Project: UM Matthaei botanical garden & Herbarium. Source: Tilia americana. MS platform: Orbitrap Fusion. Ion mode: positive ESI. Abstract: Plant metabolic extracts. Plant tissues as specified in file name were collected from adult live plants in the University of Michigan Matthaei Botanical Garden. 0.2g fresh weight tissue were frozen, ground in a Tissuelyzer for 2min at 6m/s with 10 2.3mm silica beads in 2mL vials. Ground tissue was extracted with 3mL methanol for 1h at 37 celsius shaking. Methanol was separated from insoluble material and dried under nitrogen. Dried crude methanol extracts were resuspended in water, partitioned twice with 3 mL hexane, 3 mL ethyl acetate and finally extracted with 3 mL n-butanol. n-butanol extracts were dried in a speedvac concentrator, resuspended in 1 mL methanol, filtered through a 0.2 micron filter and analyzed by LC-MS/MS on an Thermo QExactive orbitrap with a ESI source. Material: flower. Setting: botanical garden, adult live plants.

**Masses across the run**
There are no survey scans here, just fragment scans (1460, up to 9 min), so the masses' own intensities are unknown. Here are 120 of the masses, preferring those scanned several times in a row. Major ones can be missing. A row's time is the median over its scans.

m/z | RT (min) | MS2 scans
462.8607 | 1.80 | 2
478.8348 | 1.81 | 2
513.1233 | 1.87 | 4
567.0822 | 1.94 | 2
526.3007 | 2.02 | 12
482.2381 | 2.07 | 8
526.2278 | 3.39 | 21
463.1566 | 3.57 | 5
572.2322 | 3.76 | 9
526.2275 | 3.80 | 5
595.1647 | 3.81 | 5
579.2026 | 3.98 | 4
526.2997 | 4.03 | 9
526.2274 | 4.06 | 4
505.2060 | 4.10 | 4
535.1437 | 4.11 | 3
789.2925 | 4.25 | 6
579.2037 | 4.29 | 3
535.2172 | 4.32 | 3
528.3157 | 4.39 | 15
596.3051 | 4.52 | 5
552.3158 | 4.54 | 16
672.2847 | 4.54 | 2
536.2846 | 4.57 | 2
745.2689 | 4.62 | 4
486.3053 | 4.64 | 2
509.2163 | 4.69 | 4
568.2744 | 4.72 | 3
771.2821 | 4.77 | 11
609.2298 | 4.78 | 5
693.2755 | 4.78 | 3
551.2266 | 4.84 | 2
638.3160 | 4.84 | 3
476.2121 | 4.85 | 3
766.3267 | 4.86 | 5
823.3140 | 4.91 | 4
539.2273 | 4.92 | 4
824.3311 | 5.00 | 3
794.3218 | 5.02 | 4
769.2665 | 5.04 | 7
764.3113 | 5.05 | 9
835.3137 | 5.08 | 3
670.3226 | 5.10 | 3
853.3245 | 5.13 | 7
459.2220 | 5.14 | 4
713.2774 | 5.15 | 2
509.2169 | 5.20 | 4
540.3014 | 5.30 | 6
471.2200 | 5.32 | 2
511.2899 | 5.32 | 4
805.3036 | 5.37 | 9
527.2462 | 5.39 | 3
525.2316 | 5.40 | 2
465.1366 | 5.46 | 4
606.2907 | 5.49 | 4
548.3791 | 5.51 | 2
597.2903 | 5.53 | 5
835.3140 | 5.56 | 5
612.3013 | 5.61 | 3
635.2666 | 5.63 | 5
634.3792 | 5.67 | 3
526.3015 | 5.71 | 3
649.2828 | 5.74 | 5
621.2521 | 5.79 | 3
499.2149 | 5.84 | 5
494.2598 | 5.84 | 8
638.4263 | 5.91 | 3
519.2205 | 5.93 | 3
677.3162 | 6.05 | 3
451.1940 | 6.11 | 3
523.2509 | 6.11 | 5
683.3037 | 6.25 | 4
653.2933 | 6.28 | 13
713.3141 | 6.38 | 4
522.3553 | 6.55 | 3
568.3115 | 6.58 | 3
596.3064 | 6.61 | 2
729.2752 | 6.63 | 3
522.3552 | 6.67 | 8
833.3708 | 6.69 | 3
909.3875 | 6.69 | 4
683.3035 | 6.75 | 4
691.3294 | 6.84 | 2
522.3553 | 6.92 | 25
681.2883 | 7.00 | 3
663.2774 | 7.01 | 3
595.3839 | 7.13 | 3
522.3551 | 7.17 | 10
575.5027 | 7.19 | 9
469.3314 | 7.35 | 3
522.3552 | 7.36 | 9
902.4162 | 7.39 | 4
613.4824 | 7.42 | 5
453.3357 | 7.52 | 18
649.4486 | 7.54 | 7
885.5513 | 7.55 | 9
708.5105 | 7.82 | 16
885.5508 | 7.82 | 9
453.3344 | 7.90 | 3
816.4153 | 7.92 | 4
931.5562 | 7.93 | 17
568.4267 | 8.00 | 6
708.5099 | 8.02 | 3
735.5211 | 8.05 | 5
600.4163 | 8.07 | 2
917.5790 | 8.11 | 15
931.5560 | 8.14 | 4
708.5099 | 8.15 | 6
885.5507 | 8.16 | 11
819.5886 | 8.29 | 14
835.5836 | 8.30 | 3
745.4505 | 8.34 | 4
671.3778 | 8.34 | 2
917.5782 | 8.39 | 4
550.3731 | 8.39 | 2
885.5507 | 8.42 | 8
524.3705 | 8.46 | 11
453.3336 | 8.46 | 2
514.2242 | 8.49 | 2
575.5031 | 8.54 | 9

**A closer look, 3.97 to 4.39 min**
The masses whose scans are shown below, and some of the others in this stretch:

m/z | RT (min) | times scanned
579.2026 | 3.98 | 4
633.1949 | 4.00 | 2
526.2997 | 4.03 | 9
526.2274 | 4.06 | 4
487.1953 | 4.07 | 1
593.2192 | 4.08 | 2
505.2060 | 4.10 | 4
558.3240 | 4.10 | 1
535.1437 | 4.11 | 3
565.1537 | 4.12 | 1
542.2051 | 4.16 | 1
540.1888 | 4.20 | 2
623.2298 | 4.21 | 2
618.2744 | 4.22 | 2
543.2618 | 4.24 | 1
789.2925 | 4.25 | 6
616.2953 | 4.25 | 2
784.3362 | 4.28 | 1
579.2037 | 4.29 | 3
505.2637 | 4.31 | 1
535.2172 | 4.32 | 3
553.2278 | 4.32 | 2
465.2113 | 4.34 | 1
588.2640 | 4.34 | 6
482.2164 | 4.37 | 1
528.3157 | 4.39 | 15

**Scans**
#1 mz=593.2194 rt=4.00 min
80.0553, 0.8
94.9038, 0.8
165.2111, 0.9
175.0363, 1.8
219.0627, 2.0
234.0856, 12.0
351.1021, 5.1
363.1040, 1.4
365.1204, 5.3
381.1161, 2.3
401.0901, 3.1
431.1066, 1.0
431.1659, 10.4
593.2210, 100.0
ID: Ion C27H38NaO13+, likely [M+Na]+ of C27H38O13; structure open. Likely class: Lignan glycosides.
Peak formulas, by exact mass: 593.2210 = C27H38NaO13+ precursor; 431.1659 = C21H28NaO8+ loss of C6H10O5; 381.1161 = C16H22NaO9+; 365.1204 = C16H22NaO8+; 363.1040 = C16H20NaO8+; 234.0856 = C11H15NaO4+•; 219.0627 = C10H12NaO4+; 175.0363 = C8H8NaO3+
Possible structures for C27H38O13 [M+Na]+ (probability): COc1cc(C(O)C(CO)Oc2c(OC)cc(CCCO)cc2OC)ccc1OC1OC(CO)C(O)C(O)C1O: 43%; none of these: 57%

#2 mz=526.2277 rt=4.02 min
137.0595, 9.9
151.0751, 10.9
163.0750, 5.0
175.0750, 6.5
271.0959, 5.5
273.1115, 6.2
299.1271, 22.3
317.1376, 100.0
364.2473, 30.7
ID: Composition C25H36NO11+; not identified further. Likely class: 2-arylbenzofuran flavonoids.
Peak formulas, by exact mass: 364.2473 = C21H34NO4+ loss of C4H2O7; 317.1376 = C18H21O5+; 299.1271 = C18H19O4+; 273.1115 = C16H17O4+; 271.0959 = C16H15O4+; 175.0750 = C11H11O2+; 163.0750 = C10H11O2+; 151.0751 = C9H11O2+; 137.0595 = C8H9O2+

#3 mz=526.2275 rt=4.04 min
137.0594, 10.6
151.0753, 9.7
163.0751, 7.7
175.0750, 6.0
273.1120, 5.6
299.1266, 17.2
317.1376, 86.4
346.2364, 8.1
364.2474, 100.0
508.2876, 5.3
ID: Composition C25H36NO11+; not identified further.
Peak formulas, by exact mass: 364.2474 = C21H34NO4+ loss of C4H2O7; 346.2364 = C21H32NO3+ loss of C4H4O8; 317.1376 = C18H21O5+; 299.1266 = C18H19O4+; 273.1120 = C16H17O4+; 175.0750 = C11H11O2+; 163.0751 = C10H11O2+; 151.0753 = C9H11O2+; 137.0594 = C8H9O2+

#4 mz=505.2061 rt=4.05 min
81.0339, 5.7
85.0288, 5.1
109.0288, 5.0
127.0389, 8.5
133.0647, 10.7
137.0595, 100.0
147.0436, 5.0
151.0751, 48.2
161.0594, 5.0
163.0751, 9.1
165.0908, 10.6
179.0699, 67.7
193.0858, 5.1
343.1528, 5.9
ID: Composition C26H33O10+; not identified further.
Peak formulas, by exact mass: 343.1528 = C20H23O5+ loss of C6H10O5; 193.0858 = C11H13O3+; 179.0699 = C10H11O3+; 165.0908 = C10H13O2+; 163.0751 = C10H11O2+; 161.0594 = C10H9O2+; 151.0751 = C9H11O2+; 147.0436 = C9H7O2+; 137.0595 = C8H9O2+; 133.0647 = C9H9O+; 127.0389 = C6H7O3+; 109.0288 = C6H5O2+; 85.0288 = C4H5O2+; 81.0339 = C5H5O+

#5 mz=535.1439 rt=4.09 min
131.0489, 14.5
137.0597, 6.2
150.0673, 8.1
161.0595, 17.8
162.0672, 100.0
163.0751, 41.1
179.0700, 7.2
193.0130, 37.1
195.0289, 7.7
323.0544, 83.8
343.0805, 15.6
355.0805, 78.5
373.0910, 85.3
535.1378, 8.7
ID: Ion C25H27O13+, likely [M+H]+ of C25H26O13; structure open.
Peak formulas, by exact mass: 373.0910 = C19H17O8+ loss of C6H10O5; 355.0805 = C19H15O7+ loss of C6H12O6; 343.0805 = C18H15O7+ loss of C7H12O6; 323.0544 = C18H11O6+; 195.0289 = C9H7O5+; 193.0130 = C9H5O5+; 179.0700 = C10H11O3+; 163.0751 = C10H11O2+; 162.0672 = C10H10O2+•; 161.0595 = C10H9O2+; 137.0597 = C8H9O2+; 131.0489 = C9H7O+

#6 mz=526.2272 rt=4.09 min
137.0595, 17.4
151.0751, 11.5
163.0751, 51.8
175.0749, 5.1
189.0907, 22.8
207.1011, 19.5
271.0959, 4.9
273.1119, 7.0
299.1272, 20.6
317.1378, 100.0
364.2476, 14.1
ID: Level 3: related to the [M+NH4]+ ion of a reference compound, COc1ccc(C2Oc3c(OC)cc(CCCO)cc3C2COC2OC(CO)C(O)C(O)C2O)cc1OC, with -C2H4 (-28.0313 Da). So [M+NH4]+ of C25H32O11. The scaffold is a hypothesis.
Peak formulas, by exact mass: 317.1378 = C18H21O5+; 299.1272 = C18H19O4+; 273.1119 = C16H17O4+; 271.0959 = C16H15O4+; 207.1011 = C12H15O3+; 189.0907 = C12H13O2+; 175.0749 = C11H11O2+; 163.0751 = C10H11O2+; 151.0751 = C9H11O2+; 137.0595 = C8H9O2+

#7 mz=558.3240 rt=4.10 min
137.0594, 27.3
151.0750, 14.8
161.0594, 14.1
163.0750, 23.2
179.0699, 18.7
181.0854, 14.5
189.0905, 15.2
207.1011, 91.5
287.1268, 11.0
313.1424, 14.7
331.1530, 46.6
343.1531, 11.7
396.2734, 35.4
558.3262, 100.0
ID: Mass differences fit C6H10O5 to 396.2734. Ranked ion formulas (unconfirmed): C32H48NO5S+ 0.73; C35H44NO5+ 0.27. The first would be C32H47NO5S as [M+H]+. If C32H48NO5S+: peaks explained: 343.1531 C20H23O5+, 331.1530 C19H23O5+, 313.1424 C19H21O4+, 287.1268 C17H19O4+, 207.1011 C12H15O3+, 189.0905 C12H13O2+, 181.0854 C10H13O3+, 179.0699 C10H11O3+, 163.0750 C10H11O2+, 161.0594 C10H9O2+, 151.0750 C9H11O2+, 137.0594 C8H9O2+.

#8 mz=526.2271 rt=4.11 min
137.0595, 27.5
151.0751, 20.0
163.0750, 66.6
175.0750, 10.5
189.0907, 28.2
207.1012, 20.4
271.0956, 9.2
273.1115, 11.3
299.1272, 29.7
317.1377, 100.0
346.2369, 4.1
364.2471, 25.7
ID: Composition C25H36NO11+; not identified further. Likely class: 2-arylbenzofuran flavonoids.
Peak formulas, by exact mass: 364.2471 = C21H34NO4+ loss of C4H2O7; 346.2369 = C21H32NO3+ loss of C4H4O8; 317.1377 = C18H21O5+; 299.1272 = C18H19O4+; 273.1115 = C16H17O4+; 271.0956 = C16H15O4+; 207.1012 = C12H15O3+; 189.0907 = C12H13O2+; 175.0750 = C11H11O2+; 163.0750 = C10H11O2+; 151.0751 = C9H11O2+; 137.0595 = C8H9O2+

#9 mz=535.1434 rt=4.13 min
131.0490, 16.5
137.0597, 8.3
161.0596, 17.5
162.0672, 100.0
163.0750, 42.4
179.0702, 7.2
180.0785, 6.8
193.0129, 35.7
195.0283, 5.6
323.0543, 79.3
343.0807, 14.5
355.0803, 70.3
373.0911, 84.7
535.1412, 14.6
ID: Ion C25H27O13+, likely [M+H]+ of C25H26O13; structure open. Likely class: Coumarinolignans.
Peak formulas, by exact mass: 535.1412 = C25H27O13+ precursor; 373.0911 = C19H17O8+ loss of C6H10O5; 355.0803 = C19H15O7+ loss of C6H12O6; 343.0807 = C18H15O7+ loss of C7H12O6; 323.0543 = C18H11O6+; 195.0283 = C9H7O5+; 193.0129 = C9H5O5+; 179.0702 = C10H11O3+; 163.0750 = C10H11O2+; 162.0672 = C10H10O2+•; 161.0596 = C10H9O2+; 137.0597 = C8H9O2+; 131.0490 = C9H7O+

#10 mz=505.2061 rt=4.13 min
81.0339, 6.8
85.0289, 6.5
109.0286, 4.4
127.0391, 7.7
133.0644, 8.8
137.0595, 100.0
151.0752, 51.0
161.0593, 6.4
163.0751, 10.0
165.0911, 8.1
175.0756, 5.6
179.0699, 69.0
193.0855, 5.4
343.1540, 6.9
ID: Composition C26H33O10+; not identified further.
Peak formulas, by exact mass: 343.1540 = C20H23O5+ loss of C6H10O5; 193.0855 = C11H13O3+; 179.0699 = C10H11O3+; 175.0756 = C11H11O2+; 165.0911 = C10H13O2+; 163.0751 = C10H11O2+; 161.0593 = C10H9O2+; 151.0752 = C9H11O2+; 137.0595 = C8H9O2+; 133.0644 = C9H9O+; 127.0391 = C6H7O3+; 109.0286 = C6H5O2+; 85.0289 = C4H5O2+; 81.0339 = C5H5O+

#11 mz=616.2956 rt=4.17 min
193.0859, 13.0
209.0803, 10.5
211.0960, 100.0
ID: Ion C29H46NO13+, likely [M+NH4]+ of C29H42O13; structure open. A better scan would help confirm this.
Peak formulas, by exact mass: 211.0960 = C11H15O4+; 209.0803 = C11H13O4+; 193.0859 = C11H13O3+

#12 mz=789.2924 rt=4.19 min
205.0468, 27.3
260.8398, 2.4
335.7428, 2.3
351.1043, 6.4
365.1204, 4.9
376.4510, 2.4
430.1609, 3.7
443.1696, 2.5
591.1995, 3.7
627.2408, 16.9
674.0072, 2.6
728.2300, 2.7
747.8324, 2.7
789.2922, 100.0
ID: Best ion formula, uncertain: C37H50NaO17+.
Peak formulas, by exact mass: 789.2922 = C37H50NaO17+ precursor; 627.2408 = C31H40NaO12+ loss of C6H10O5; 365.1204 = C16H22NaO8+; 351.1043 = C15H20NaO8+; 205.0468 = C9H10NaO4+

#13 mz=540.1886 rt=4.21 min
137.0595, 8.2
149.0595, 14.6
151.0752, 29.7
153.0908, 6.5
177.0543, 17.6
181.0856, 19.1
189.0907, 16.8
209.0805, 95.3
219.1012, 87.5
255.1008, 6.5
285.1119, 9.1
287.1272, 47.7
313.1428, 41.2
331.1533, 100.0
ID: Ranked ion formulas (unconfirmed): C28H30NO10+ 0.16; C25H34NO10S+ 0.09.

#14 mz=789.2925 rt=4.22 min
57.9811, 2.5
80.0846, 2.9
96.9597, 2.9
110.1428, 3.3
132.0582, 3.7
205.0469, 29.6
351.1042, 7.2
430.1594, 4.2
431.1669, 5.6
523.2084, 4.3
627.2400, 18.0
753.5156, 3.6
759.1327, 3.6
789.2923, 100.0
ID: Best ion formula, uncertain: C37H50NaO17+.
Peak formulas, by exact mass: 789.2923 = C37H50NaO17+ precursor; 627.2400 = C31H40NaO12+ loss of C6H10O5; 431.1669 = C21H28NaO8+; 430.1594 = C21H27NaO8+•; 351.1042 = C15H20NaO8+; 205.0469 = C9H10NaO4+

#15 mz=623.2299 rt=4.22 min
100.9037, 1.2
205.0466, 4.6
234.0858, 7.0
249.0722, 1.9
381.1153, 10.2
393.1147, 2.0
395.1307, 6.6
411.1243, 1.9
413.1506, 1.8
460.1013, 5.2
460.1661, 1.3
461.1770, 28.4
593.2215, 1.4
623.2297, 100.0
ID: Ion C28H40NaO14+, likely [M+Na]+ of C28H40O14; structure open.
Peak formulas, by exact mass: 623.2297 = C28H40NaO14+ precursor; 593.2215 = C27H38NaO13+ loss of CH2O; 461.1770 = C22H30NaO9+ loss of C6H10O5; 395.1307 = C17H24NaO9+; 393.1147 = C17H22NaO9+; 381.1153 = C16H22NaO9+; 234.0858 = C11H15NaO4+•; 205.0466 = C9H10NaO4+
Possible structures for C28H40O14 [M+Na]+ (probability): COc1cc(CCCO)cc(OC)c1OC(CO)C(O)c1cc(OC)c(OC2OC(CO)C(O)C(O)C2O)c(OC)c1 (in silico): 16%; none of these: 84%

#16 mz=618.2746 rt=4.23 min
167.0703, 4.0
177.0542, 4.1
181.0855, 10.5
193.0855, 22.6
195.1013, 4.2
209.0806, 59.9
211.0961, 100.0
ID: Appears at about the same time as scan 15, and the two masses fit one molecule, C28H40O14, as [M+Na]+ there and [M+NH4]+ here. That would make the ion C28H44NO14+.
Peak formulas, by exact mass: 211.0961 = C11H15O4+; 209.0806 = C11H13O4+; 195.1013 = C11H15O3+; 193.0855 = C11H13O3+; 181.0855 = C10H13O3+; 177.0542 = C10H9O3+; 167.0703 = C9H11O3+
Possible structures for C28H40O14 [M+NH4]+ (probability): COc1cc(C(OC2OC(CO)C(O)C(O)C2O)C(CO)Oc2c(OC)cc(CCCO)cc2OC)cc(OC)c1O (in silico): 6%; COc1cc(CCCO)cc(OC)c1OC(CO)C(O)c1cc(OC)c(OC2OC(CO)C(O)C(O)C2O)c(OC)c1 (in silico): 4%; COc1cc(C(O)C(COC2OC(CO)C(O)C(O)C2O)Oc2c(OC)cc(CCCO)cc2OC)cc(OC)c1O (in silico): 3%; none of these: 87%

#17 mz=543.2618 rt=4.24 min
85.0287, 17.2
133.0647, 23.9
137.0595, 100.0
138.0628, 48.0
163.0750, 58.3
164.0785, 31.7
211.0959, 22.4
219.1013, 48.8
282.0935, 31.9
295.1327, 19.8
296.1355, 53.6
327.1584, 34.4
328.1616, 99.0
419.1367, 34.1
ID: Composition C26H40NO11+; not identified further. What was isolated is the M+1 isotope of that ion.

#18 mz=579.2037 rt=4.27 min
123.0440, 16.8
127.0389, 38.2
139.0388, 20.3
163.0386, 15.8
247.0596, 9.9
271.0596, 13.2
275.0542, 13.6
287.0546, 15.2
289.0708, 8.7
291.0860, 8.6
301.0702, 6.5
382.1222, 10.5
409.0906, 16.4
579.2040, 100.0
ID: Best ion formula, uncertain: C26H36NaO13+.
Peak formulas, by exact mass: 579.2040 = C26H36NaO13+ precursor; 382.1222 = C16H23NaO9+•; 301.0702 = C16H13O6+; 291.0860 = C15H15O6+; 289.0708 = C15H13O6+; 287.0546 = C15H11O6+; 271.0596 = C15H11O5+; 247.0596 = C13H11O5+; 163.0386 = C9H7O3+; 139.0388 = C7H7O3+; 127.0389 = C6H7O3+; 123.0440 = C7H7O2+

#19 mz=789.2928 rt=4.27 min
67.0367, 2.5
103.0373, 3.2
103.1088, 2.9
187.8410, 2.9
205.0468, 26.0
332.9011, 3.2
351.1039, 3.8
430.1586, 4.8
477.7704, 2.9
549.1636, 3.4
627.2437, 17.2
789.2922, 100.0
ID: Best ion formula, uncertain: C37H50NaO17+.
Peak formulas, by exact mass: 789.2922 = C37H50NaO17+ precursor; 549.1636 = C26H29O13+; 351.1039 = C15H20NaO8+; 205.0468 = C9H10NaO4+

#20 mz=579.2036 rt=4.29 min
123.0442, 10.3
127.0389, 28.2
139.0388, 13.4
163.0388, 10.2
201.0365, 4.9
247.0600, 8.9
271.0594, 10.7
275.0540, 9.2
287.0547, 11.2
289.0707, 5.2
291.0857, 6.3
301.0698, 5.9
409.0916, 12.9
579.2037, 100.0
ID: Best ion formula, uncertain: C26H36NaO13+.
Peak formulas, by exact mass: 579.2037 = C26H36NaO13+ precursor; 289.0707 = C15H13O6+; 287.0547 = C15H11O6+; 271.0594 = C15H11O5+; 247.0600 = C13H11O5+; 201.0365 = C6H10NaO6+; 163.0388 = C9H7O3+; 139.0388 = C7H7O3+; 127.0389 = C6H7O3+; 123.0442 = C7H7O2+

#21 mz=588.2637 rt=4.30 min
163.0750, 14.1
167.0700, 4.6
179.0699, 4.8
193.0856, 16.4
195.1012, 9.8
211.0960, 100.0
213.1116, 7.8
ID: Tentatively COc1cc(C(O)C(CO)Oc2c(OC)cc(CCCO)cc2OC)ccc1OC1OC(CO)C(O)C(O)C1O or a related isomer (C27H38O13, [M+NH4]+).
Peak formulas, by exact mass: 213.1116 = C11H17O4+; 211.0960 = C11H15O4+; 195.1012 = C11H15O3+; 193.0856 = C11H13O3+; 179.0699 = C10H11O3+; 167.0700 = C9H11O3+; 163.0750 = C10H11O2+

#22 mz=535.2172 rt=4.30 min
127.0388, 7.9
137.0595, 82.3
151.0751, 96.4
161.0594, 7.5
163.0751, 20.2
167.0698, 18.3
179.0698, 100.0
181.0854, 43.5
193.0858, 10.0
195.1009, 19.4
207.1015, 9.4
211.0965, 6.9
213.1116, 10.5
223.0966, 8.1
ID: Appears at about the same time as scan 21, and the two masses fit one molecule, C27H38O13, as [M+NH4]+ there and [M+H-2H2O]+ here. That would make the ion C27H35O11+.
Peak formulas, by exact mass: 223.0966 = C12H15O4+; 213.1116 = C11H17O4+; 211.0965 = C11H15O4+; 207.1015 = C12H15O3+; 195.1009 = C11H15O3+; 193.0858 = C11H13O3+; 181.0854 = C10H13O3+; 179.0698 = C10H11O3+; 167.0698 = C9H11O3+; 163.0751 = C10H11O2+; 161.0594 = C10H9O2+; 151.0751 = C9H11O2+; 137.0595 = C8H9O2+; 127.0388 = C6H7O3+

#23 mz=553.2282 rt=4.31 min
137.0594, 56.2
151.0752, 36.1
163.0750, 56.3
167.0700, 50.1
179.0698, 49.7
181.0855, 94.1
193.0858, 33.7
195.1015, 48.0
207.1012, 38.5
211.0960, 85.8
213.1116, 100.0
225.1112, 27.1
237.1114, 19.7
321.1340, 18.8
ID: Composition C27H37O12+; not identified further.
Peak formulas, by exact mass: 321.1340 = C17H21O6+; 237.1114 = C13H17O4+; 225.1112 = C12H17O4+; 213.1116 = C11H17O4+; 211.0960 = C11H15O4+; 207.1012 = C12H15O3+; 195.1015 = C11H15O3+; 193.0858 = C11H13O3+; 181.0855 = C10H13O3+; 179.0698 = C10H11O3+; 167.0700 = C9H11O3+; 163.0750 = C10H11O2+; 151.0752 = C9H11O2+; 137.0594 = C8H9O2+

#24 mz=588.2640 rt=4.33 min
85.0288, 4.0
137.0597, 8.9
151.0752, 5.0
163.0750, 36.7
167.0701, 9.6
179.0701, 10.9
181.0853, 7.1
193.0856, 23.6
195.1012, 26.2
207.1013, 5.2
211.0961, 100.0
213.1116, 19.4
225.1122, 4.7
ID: Tentatively COc1cc(C(O)C(CO)Oc2c(OC)cc(CCCO)cc2OC)ccc1OC1OC(CO)C(O)C(O)C1O or a related isomer (C27H38O13, [M+NH4]+).
Peak formulas, by exact mass: 225.1122 = C12H17O4+; 213.1116 = C11H17O4+; 211.0961 = C11H15O4+; 207.1013 = C12H15O3+; 195.1012 = C11H15O3+; 193.0856 = C11H13O3+; 181.0853 = C10H13O3+; 179.0701 = C10H11O3+; 167.0701 = C9H11O3+; 163.0750 = C10H11O2+; 151.0752 = C9H11O2+; 137.0597 = C8H9O2+; 85.0288 = C4H5O2+

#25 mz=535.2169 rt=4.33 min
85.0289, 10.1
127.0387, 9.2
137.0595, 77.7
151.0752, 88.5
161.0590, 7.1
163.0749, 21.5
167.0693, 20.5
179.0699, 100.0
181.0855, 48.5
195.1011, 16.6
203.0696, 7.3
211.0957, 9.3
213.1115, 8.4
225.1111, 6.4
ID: Elutes with scan 21, and the two masses fit one molecule, C27H38O13, as [M+NH4]+ there and [M+H-2H2O]+ here. The ion is then C27H35O11+.
Peak formulas, by exact mass: 213.1115 = C11H17O4+; 211.0957 = C11H15O4+; 203.0696 = C12H11O3+; 195.1011 = C11H15O3+; 181.0855 = C10H13O3+; 179.0699 = C10H11O3+; 163.0749 = C10H11O2+; 161.0590 = C10H9O2+; 151.0752 = C9H11O2+; 137.0595 = C8H9O2+; 127.0387 = C6H7O3+; 85.0289 = C4H5O2+

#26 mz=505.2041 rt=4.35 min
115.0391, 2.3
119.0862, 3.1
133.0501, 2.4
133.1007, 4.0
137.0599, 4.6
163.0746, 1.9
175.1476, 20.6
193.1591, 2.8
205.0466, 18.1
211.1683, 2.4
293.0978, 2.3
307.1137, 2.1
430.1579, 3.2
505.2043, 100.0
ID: Ion C24H34NaO10+, likely [M+Na]+ of C24H34O10; structure open.
Peak formulas, by exact mass: 505.2043 = C24H34NaO10+ precursor; 205.0466 = C9H10NaO4+; 193.1591 = C13H21O+; 175.1476 = C13H19+; 163.0746 = C10H11O2+; 137.0599 = C8H9O2+; 133.1007 = C10H13+; 133.0501 = C5H9O4+; 119.0862 = C9H11+; 115.0391 = C5H7O3+
Possible structures for C24H34O10 [M+Na]+ (probability): COc1cc(C(O)C(CO)Oc2c(OC)cc(CCCO)cc2OC)ccc1OC(CO)CO: 7%; COc1cc(CCCO)cc(OC(CO)C(O)c2cc(OC)c(OC(CO)CO)c(OC)c2)c1: 3%; none of these: 90%

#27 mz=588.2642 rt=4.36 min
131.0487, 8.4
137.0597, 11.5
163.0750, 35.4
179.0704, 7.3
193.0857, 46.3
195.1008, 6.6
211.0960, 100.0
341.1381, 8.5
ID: Tentatively COc1cc(C(O)C(CO)Oc2c(OC)cc(CCCO)cc2OC)ccc1OC1OC(CO)C(O)C(O)C1O or a related isomer (C27H38O13, [M+NH4]+). Likely class: Lignan glycosides.
Peak formulas, by exact mass: 211.0960 = C11H15O4+; 195.1008 = C11H15O3+; 193.0857 = C11H13O3+; 179.0704 = C10H11O3+; 163.0750 = C10H11O2+; 137.0597 = C8H9O2+; 131.0487 = C9H7O+

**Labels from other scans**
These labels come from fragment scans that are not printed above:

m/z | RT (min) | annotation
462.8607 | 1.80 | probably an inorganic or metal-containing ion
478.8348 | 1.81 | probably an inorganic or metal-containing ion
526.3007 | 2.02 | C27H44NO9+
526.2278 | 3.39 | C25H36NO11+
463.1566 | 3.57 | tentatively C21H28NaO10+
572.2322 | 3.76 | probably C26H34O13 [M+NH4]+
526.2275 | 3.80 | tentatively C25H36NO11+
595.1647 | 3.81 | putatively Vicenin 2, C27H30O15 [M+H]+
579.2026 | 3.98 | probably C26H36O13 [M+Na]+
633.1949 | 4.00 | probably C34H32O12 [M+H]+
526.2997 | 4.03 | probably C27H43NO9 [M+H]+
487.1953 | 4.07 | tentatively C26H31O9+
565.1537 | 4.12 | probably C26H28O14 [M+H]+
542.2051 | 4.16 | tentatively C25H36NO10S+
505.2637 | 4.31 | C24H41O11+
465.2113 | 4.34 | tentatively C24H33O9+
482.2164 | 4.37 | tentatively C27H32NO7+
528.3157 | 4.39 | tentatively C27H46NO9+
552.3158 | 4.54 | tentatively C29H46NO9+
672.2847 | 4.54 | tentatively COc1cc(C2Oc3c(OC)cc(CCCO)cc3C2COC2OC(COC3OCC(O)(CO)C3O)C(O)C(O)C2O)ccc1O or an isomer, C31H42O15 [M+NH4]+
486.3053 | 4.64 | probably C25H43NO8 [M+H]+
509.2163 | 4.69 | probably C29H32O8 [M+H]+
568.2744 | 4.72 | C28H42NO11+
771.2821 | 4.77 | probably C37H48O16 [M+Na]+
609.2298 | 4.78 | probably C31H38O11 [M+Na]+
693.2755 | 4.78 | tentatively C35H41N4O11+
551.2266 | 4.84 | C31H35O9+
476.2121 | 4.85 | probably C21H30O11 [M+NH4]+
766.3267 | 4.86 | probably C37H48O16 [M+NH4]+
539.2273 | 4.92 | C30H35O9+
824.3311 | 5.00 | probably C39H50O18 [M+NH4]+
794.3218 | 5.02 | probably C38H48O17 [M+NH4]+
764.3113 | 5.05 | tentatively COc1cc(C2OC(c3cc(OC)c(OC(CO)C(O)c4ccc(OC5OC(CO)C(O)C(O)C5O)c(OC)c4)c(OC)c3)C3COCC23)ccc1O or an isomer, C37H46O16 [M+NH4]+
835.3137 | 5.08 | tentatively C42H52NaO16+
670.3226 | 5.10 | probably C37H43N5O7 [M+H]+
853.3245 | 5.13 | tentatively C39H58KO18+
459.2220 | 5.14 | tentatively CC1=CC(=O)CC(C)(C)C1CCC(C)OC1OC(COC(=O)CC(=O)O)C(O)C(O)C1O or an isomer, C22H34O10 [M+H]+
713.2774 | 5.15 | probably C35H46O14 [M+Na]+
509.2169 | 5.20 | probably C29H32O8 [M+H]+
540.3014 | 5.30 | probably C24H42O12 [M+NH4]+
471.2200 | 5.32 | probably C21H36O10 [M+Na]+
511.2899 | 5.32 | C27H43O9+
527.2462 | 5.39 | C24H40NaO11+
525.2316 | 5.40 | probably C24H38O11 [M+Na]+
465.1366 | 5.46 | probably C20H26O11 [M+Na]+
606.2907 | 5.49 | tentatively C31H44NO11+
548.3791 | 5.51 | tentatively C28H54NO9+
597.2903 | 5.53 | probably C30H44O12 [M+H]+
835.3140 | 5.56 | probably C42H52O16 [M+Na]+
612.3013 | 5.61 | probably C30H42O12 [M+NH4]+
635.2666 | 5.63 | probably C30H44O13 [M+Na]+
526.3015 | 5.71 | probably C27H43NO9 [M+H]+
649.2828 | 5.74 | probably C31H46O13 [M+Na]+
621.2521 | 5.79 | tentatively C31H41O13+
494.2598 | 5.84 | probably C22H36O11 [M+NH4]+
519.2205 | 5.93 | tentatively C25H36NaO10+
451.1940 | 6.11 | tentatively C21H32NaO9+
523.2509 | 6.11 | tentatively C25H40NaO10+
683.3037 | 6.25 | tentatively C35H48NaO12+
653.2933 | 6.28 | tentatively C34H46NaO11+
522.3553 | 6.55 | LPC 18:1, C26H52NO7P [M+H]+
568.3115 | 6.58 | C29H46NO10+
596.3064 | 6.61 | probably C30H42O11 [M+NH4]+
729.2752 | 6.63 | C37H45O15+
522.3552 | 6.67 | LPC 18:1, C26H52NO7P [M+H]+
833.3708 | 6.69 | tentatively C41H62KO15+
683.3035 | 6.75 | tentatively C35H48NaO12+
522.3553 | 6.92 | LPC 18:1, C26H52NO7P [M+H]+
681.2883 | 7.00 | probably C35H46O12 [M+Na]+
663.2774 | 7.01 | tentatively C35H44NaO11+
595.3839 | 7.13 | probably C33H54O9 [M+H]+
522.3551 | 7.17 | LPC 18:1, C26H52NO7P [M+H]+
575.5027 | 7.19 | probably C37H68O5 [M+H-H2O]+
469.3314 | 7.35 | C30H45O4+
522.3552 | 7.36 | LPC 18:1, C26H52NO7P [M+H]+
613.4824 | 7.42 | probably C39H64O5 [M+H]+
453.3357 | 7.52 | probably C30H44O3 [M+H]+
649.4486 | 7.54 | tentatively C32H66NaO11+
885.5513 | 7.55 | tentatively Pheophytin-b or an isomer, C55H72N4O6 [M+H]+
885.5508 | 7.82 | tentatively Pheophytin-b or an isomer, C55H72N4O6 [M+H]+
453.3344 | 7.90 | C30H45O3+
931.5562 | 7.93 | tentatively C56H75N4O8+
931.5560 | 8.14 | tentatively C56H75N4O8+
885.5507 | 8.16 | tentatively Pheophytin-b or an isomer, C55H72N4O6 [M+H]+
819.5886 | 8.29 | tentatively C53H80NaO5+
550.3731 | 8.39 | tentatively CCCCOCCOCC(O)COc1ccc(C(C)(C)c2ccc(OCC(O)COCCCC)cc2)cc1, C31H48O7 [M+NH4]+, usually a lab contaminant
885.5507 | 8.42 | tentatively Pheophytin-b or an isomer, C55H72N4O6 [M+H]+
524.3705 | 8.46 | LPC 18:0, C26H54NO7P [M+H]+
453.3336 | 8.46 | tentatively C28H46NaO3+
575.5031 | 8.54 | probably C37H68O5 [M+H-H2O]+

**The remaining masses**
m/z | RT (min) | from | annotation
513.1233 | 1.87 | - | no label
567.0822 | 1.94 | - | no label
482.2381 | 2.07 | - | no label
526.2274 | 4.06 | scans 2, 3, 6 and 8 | probably C25H32O11 [M+NH4]+
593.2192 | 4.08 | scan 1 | probably C27H38O13 [M+Na]+
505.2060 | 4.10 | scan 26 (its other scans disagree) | probably C24H34O10 [M+Na]+
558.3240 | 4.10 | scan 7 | no label
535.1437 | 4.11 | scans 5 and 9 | probably C25H26O13 [M+H]+
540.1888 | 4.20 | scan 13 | no label
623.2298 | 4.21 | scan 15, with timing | probably [M+Na]+ of the molecule that gives 618.2744 (C28H40O14)
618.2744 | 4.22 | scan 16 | probably C28H40O14 [M+NH4]+
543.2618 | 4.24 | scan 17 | perhaps an isotope peak of C26H40NO11+
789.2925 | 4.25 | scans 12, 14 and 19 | tentatively C37H50NaO17+
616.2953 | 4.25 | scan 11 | probably C29H42O13 [M+NH4]+
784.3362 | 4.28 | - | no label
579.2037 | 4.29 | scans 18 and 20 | tentatively C26H36NaO13+
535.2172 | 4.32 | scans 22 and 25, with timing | probably [M+H-2H2O]+ of the molecule that gives 588.2640 (C27H38O13)
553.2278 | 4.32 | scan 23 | C27H37O12+
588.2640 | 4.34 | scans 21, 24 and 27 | tentatively COc1cc(C(O)C(CO)Oc2c(OC)cc(CCCO)cc2OC)ccc1OC1OC(CO)C(O)C(O)C1O or an isomer, C27H38O13 [M+NH4]+
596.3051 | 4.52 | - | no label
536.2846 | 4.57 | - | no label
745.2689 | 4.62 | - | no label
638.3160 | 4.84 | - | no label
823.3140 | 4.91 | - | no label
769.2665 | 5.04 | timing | probably [M+Na]+ of the molecule that gives 764.3113 (C37H46O16)
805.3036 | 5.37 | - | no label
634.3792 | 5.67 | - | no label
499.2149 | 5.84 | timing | probably [M+Na]+ of the molecule that gives 494.2598 (C22H36O11)
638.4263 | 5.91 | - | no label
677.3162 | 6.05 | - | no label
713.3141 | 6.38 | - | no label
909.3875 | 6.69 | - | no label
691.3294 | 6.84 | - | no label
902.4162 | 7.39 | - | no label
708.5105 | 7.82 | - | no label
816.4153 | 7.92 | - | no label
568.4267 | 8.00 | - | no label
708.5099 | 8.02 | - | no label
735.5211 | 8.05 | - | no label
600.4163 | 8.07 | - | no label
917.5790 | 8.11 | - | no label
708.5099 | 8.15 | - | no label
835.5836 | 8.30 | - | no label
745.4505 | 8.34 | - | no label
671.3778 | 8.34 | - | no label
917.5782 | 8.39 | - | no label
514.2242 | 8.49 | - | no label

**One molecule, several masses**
- At 4.22 min, 2 masses probably come from one molecule, C28H40O14: 618.2744 [M+NH4]+ and 623.2298 [M+Na]+.
- At 4.34 min, 2 masses probably come from one molecule, tentatively COc1cc(C(O)C(CO)Oc2c(OC)cc(CCCO)cc2OC)ccc1OC1OC(CO)C(O)C(O)C1O or an isomer (C27H38O13): 588.2640 [M+NH4]+ and 535.2172 [M+H-2H2O]+.
- At 5.05 min, 2 masses probably come from one molecule, tentatively COc1cc(C2OC(c3cc(OC)c(OC(CO)C(O)c4ccc(OC5OC(CO)C(O)C(O)C5O)c(OC)c4)c(OC)c3)C3COCC23)ccc1O or an isomer (C37H46O16): 764.3113 [M+NH4]+ and 769.2665 [M+Na]+.
- At 5.84 min, 2 masses probably come from one molecule, C22H36O11: 494.2598 [M+NH4]+ and 499.2149 [M+Na]+.